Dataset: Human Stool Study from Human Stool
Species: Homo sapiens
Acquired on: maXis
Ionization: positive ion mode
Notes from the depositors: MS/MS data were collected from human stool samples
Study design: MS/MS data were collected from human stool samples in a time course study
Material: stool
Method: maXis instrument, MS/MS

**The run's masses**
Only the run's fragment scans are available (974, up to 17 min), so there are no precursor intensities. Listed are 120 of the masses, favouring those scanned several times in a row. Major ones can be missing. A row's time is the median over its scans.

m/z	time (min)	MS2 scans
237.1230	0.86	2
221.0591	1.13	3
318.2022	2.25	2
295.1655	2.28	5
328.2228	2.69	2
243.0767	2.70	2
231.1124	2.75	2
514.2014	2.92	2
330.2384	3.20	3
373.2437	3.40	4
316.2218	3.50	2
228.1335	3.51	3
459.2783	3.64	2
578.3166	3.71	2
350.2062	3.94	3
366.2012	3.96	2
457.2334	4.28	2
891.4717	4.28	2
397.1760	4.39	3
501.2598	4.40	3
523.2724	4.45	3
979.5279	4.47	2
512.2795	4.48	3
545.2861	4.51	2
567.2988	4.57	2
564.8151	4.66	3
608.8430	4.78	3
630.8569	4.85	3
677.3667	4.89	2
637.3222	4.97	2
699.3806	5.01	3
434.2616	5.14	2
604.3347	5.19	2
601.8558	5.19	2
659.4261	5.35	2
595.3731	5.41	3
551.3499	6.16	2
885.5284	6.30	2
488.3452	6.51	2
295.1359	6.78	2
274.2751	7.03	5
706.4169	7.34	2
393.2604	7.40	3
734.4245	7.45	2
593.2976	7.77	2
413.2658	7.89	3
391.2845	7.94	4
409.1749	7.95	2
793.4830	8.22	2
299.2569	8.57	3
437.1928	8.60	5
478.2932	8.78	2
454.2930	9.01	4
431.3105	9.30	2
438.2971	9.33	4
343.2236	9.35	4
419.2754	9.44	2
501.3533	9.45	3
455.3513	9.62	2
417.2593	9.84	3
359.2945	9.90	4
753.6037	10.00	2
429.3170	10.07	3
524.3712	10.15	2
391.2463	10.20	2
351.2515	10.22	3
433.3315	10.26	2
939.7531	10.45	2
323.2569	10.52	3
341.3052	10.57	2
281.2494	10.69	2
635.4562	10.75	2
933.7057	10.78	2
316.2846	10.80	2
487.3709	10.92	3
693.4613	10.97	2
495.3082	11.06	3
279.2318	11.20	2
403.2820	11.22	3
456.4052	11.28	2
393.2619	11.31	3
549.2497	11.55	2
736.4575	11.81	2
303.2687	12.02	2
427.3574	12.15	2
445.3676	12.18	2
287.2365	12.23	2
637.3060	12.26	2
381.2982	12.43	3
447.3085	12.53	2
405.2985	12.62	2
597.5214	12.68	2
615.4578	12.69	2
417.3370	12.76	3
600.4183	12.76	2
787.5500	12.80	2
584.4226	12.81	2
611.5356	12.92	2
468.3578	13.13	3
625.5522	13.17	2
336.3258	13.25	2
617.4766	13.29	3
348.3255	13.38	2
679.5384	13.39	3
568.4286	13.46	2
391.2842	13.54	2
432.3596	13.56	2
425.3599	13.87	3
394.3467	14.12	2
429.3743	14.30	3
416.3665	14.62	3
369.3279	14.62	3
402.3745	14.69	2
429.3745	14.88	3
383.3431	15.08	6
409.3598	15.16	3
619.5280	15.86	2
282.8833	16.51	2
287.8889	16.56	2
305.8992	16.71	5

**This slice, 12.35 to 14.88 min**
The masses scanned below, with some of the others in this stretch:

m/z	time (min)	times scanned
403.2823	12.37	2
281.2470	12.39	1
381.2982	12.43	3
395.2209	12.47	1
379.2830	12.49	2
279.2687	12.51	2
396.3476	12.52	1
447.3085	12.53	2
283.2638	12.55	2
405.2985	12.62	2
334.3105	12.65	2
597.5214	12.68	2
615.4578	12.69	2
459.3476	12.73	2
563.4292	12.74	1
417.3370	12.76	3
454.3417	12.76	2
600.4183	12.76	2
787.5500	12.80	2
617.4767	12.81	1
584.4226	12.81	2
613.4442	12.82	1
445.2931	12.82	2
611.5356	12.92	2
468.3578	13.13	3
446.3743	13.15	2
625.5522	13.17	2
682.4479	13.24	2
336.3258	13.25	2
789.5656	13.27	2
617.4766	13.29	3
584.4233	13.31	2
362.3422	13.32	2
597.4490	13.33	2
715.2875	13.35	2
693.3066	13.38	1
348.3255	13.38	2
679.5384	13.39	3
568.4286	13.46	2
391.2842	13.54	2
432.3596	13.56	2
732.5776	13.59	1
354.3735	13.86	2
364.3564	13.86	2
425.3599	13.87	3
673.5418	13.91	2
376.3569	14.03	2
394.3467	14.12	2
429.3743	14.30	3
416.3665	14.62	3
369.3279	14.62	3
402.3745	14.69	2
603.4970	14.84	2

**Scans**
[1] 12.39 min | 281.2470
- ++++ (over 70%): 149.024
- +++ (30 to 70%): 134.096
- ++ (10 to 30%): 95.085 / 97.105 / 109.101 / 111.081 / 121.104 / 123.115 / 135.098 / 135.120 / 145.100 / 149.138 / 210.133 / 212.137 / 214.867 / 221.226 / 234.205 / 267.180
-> Ion formula probably C18H33O2+. Much of the strong signal is not assigned to this ion.

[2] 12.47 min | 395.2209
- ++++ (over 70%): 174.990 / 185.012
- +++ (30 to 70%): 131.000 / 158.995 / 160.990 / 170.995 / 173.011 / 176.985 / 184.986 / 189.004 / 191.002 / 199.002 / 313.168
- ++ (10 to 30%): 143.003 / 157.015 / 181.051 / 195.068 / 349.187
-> Likely metal adduct ion. A better scan would help confirm this.

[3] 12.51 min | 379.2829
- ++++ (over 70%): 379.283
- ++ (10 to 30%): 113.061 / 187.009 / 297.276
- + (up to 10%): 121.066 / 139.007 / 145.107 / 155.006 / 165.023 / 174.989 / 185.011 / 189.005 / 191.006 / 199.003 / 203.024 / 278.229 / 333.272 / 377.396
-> Ion formula probably C23H39O4+.

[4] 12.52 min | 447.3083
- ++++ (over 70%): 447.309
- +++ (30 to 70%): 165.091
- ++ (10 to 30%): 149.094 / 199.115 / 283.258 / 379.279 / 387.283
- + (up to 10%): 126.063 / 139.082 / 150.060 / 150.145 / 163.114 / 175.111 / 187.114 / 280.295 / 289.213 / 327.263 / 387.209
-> No confident formula. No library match.

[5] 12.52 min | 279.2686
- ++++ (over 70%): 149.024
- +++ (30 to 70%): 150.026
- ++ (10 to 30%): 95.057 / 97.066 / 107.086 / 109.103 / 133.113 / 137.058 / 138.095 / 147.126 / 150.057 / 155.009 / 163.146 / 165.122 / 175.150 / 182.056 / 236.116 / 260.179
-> By mass alone: 107.086 C8H11+, 97.066 C6H9O+. No confident formula. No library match.

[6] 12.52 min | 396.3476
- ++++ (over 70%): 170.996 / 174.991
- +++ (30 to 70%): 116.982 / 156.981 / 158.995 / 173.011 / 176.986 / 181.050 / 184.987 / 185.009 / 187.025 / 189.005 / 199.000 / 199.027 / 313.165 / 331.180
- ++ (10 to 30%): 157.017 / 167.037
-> Ion formula probably C24H46NO3+. A better scan would help confirm this. Much of the strong signal is not assigned to this ion.

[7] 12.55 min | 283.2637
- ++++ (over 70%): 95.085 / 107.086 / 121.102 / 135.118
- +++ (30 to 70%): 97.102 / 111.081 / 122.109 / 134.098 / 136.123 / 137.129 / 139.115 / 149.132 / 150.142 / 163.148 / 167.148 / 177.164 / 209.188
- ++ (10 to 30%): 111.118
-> Likely formula C18H34O2 ([M+H]+, ion C18H35O2+).

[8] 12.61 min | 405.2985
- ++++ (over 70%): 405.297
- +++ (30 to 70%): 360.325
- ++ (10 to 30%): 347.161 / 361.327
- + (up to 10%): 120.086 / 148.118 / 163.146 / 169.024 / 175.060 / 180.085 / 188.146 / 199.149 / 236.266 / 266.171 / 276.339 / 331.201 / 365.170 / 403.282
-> By mass alone: 169.024 C6H5N2O4+. No confident formula. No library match.

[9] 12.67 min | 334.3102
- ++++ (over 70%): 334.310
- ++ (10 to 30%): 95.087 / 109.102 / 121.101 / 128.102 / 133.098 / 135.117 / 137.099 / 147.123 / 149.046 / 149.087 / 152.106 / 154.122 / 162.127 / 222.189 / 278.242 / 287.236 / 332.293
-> Ion formula probably C22H40NO+.

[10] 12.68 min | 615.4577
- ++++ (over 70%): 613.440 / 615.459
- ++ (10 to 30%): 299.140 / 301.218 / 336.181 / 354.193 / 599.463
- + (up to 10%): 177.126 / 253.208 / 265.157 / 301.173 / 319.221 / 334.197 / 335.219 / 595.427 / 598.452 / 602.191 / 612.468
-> Ion formula probably C36H64NaO6+.

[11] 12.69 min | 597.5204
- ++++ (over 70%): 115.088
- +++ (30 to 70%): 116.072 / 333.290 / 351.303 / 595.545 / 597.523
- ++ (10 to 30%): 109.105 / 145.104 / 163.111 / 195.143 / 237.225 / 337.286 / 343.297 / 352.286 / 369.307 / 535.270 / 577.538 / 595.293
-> Ion formula probably C35H69N2O5+. This spectrum alone may not be enough to confirm it.
Peaks:
115.088 = C5H11N2O+
116.072 = C5H10NO2+
163.111 = C11H15O+
337.286 = C20H37N2O2+
343.297 = C19H39N2O3+
351.303 = C21H39N2O2+
352.286 = C21H38NO3+
597.523 = precursor

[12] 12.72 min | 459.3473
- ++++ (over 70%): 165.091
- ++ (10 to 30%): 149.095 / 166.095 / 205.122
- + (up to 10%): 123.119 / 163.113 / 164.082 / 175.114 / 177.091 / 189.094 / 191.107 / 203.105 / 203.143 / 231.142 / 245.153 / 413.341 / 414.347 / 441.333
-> The ion is C29H47O4+.
Peaks:
149.095 = C10H13O+
163.113 = C11H15O+
165.091 = C10H13O2+
177.091 = C11H13O2+
203.143 = C14H19O+
205.122 = C13H17O2+
245.153 = C16H21O2+
413.341 = C28H45O2+ (loss of CH2O2)
Structure candidates for C29H46O4 [M+H]+, most likely first:
CC(=CCCC(C)CCCC(C)CCCC1(C)CCc2c(C)c(O)c(C)c(C)c2O1)C(=O)O (in silico) (0.14)
Cc1c(C)c2c(c(C=O)c1O)CCC(C)(C(=O)CCC(C)CCCC(C)CCCC(C)C)O2 (0.10)
none of these (0.76)

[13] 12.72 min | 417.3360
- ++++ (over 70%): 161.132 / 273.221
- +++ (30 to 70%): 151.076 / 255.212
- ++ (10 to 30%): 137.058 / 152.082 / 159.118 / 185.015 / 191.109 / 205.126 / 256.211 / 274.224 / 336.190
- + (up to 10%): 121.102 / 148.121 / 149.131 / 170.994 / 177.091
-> [M+H]+ of C27H44O3; a weak lead is Tigogenin, CC1CCC2(OC1)OC1CC3C4CCC5CC(O)CCC5(C)C4CCC3(C)C1C2C or something close to it. A better scan would help confirm this.
Peaks:
121.102 = C9H13+
151.076 = C9H11O2+
159.118 = C12H15+
161.132 = C12H17+
177.091 = C11H13O2+
255.212 = C19H27+
273.221 = C19H29O+
Structure candidates for C27H44O3 [M+H]+, most likely first:
Tigogenin, CC1CCC2(OC1)OC1CC3C4CCC5CC(O)CCC5(C)C4CCC3(C)C1C2C (0.20)
CC1CCC2(OC1)OC1CC3C4CCC5CCC(O)CC5(C)C4CCC3(C)C1C2C (0.10)
CC1=C(CCC(C)CO)OC2CC3C4CCC5CC(O)CCC5(C)C4CCC3(C)C12 (0.09)
CC1CCC2(OC1)OC1CC3C4CCC5CCCCC5(C)C4CC(O)C3(C)C1C2C (0.04)
none of these (0.57)

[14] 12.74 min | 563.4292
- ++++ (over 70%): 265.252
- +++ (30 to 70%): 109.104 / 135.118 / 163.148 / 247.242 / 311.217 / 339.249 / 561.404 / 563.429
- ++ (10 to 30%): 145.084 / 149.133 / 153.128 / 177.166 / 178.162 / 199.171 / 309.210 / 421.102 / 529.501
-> Ion formula probably C34H59O6+. Much of the strong signal is not assigned to this ion.

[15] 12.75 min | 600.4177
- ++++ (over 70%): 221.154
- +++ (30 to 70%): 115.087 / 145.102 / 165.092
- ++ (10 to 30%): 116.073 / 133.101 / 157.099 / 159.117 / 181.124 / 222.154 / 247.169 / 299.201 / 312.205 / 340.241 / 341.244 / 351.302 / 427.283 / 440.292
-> By mass alone: 159.117 C12H15+, 145.102 C11H13+, 133.101 C10H13+, 115.087 C5H11N2O+. No confident formula. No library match.

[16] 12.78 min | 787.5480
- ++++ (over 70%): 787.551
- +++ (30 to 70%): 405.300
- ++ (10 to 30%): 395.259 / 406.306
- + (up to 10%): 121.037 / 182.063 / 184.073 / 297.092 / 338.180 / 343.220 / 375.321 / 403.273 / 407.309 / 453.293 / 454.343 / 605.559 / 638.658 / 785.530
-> Likely formula C48H76O7 ([M+Na]+, ion C48H76NaO7+). Likely class: Steroids and steroid derivatives. Another ion of the same compound would help confirm this.
Peaks:
375.321 = C23H44NaO2+
787.551 = precursor

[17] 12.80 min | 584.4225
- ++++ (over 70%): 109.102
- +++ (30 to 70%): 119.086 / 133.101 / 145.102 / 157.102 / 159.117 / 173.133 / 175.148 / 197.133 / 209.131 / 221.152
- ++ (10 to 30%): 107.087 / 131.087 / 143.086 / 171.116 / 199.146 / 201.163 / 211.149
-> By mass alone: 173.133 C13H17+, 159.117 C12H15+, 157.102 C12H13+, 145.102 C11H13+, 143.086 C11H11+, 133.101 C10H13+, 131.087 C10H11+, 119.086 C9H11+, 109.102 C8H13+. No confident formula. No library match.

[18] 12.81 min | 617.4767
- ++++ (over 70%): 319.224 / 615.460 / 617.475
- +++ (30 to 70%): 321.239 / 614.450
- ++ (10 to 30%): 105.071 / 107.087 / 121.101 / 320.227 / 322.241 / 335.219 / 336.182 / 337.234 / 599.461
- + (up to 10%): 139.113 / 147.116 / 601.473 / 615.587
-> By mass alone: 121.101 C9H13+, 105.071 C8H9+. No confident formula. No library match.

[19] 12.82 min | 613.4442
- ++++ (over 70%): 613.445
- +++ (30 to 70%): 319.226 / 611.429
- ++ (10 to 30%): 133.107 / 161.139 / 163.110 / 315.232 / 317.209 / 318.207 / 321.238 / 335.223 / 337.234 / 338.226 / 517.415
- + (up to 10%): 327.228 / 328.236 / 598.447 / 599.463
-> By mass alone: 161.139 C6H17N4O+. No confident formula. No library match.

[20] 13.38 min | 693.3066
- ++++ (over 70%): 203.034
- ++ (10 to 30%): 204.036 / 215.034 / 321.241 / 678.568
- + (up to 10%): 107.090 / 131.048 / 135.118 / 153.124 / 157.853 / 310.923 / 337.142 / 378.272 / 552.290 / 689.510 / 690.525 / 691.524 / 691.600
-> Ion formula probably C42H45O9+. A better scan would help confirm this.
Peaks:
131.048 = C9H7O+
135.118 = C10H15+
203.034 = C11H7O4+
215.034 = C12H7O4+
321.241 = C20H33O3+
337.142 = C21H21O4+
Structure candidates for C42H44O9 [M+H]+, most likely first:
CC(C)=CCCC(C)=CCOc1c2c(cc3occc13)OC1(C=C2)OC(CCC(C)=CCOc2c3ccoc3cc3oc(=O)ccc23)C(C)(C)O1 (0.17)
C=C(C)C(CCC(C)=CCOc1c2ccoc2cc2oc(=O)ccc12)OC(C)(C)CCCC(C)=CCOc1c2ccoc2cc2oc(=O)ccc12 (in silico) (0.04)
none of these (0.79)

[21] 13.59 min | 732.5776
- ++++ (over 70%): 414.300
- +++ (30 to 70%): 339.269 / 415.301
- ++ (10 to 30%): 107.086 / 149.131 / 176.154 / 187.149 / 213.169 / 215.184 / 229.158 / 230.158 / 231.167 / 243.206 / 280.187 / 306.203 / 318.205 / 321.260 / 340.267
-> By mass alone: 107.086 C8H11+. No confident formula. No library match.

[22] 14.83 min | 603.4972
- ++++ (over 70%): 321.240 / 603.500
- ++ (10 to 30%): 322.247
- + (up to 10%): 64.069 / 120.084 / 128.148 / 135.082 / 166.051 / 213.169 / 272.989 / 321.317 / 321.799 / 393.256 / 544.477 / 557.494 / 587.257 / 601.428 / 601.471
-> Ion formula probably C38H67O5+.
Peaks:
135.082 = C9H11O+
321.240 = C20H33O3+
321.317 = C22H41O+
557.494 = C37H65O3+ (loss of CH2O2)
603.500 = precursor

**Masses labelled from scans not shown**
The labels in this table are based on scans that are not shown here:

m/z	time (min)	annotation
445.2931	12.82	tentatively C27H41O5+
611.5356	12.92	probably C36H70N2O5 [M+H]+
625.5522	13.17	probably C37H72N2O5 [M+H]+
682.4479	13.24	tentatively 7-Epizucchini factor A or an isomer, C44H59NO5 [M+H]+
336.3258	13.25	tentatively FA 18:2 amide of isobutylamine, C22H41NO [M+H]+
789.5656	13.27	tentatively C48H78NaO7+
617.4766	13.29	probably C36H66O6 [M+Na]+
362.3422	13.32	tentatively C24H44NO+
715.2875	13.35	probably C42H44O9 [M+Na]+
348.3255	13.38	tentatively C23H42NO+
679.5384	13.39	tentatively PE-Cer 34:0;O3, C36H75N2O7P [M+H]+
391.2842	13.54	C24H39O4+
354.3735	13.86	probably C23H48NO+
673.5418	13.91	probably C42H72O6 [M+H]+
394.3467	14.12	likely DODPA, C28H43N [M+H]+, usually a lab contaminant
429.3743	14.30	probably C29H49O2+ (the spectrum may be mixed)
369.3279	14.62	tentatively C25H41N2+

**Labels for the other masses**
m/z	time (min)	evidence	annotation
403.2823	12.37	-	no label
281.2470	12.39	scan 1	tentatively C18H33O2+ (the spectrum may be mixed)
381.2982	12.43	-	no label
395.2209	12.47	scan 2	probably a metal adduct ion
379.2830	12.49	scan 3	tentatively C23H39O4+
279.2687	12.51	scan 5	no label
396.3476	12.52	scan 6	tentatively C24H46NO3+ (the spectrum may be mixed)
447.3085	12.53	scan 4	no label
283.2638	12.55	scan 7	probably C18H34O2 [M+H]+
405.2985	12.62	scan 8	no label
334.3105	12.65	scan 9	tentatively C22H40NO+
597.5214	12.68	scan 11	tentatively C35H69N2O5+
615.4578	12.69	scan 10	tentatively C36H64NaO6+
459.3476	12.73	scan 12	C29H47O4+
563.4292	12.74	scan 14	tentatively C34H59O6+ (the spectrum may be mixed)
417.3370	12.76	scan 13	tentatively Tigogenin or an isomer, C27H44O3 [M+H]+
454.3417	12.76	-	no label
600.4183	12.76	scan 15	no label
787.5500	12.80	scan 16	probably C48H76O7 [M+Na]+
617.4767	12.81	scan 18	no label
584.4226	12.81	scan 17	no label
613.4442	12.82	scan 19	no label
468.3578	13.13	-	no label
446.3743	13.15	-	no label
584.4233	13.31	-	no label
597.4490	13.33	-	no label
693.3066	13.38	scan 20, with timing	probably [M+H]+ of the molecule that gives 715.2875 (C42H44O9)
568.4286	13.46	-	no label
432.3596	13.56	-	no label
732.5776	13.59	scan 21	no label
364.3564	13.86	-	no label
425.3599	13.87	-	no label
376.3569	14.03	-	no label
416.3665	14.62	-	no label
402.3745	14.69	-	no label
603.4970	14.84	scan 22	tentatively C38H67O5+

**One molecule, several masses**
- At 13.35 min, 2 masses probably come from one molecule, C42H44O9: 715.2875 [M+Na]+ and 693.3066 [M+H]+.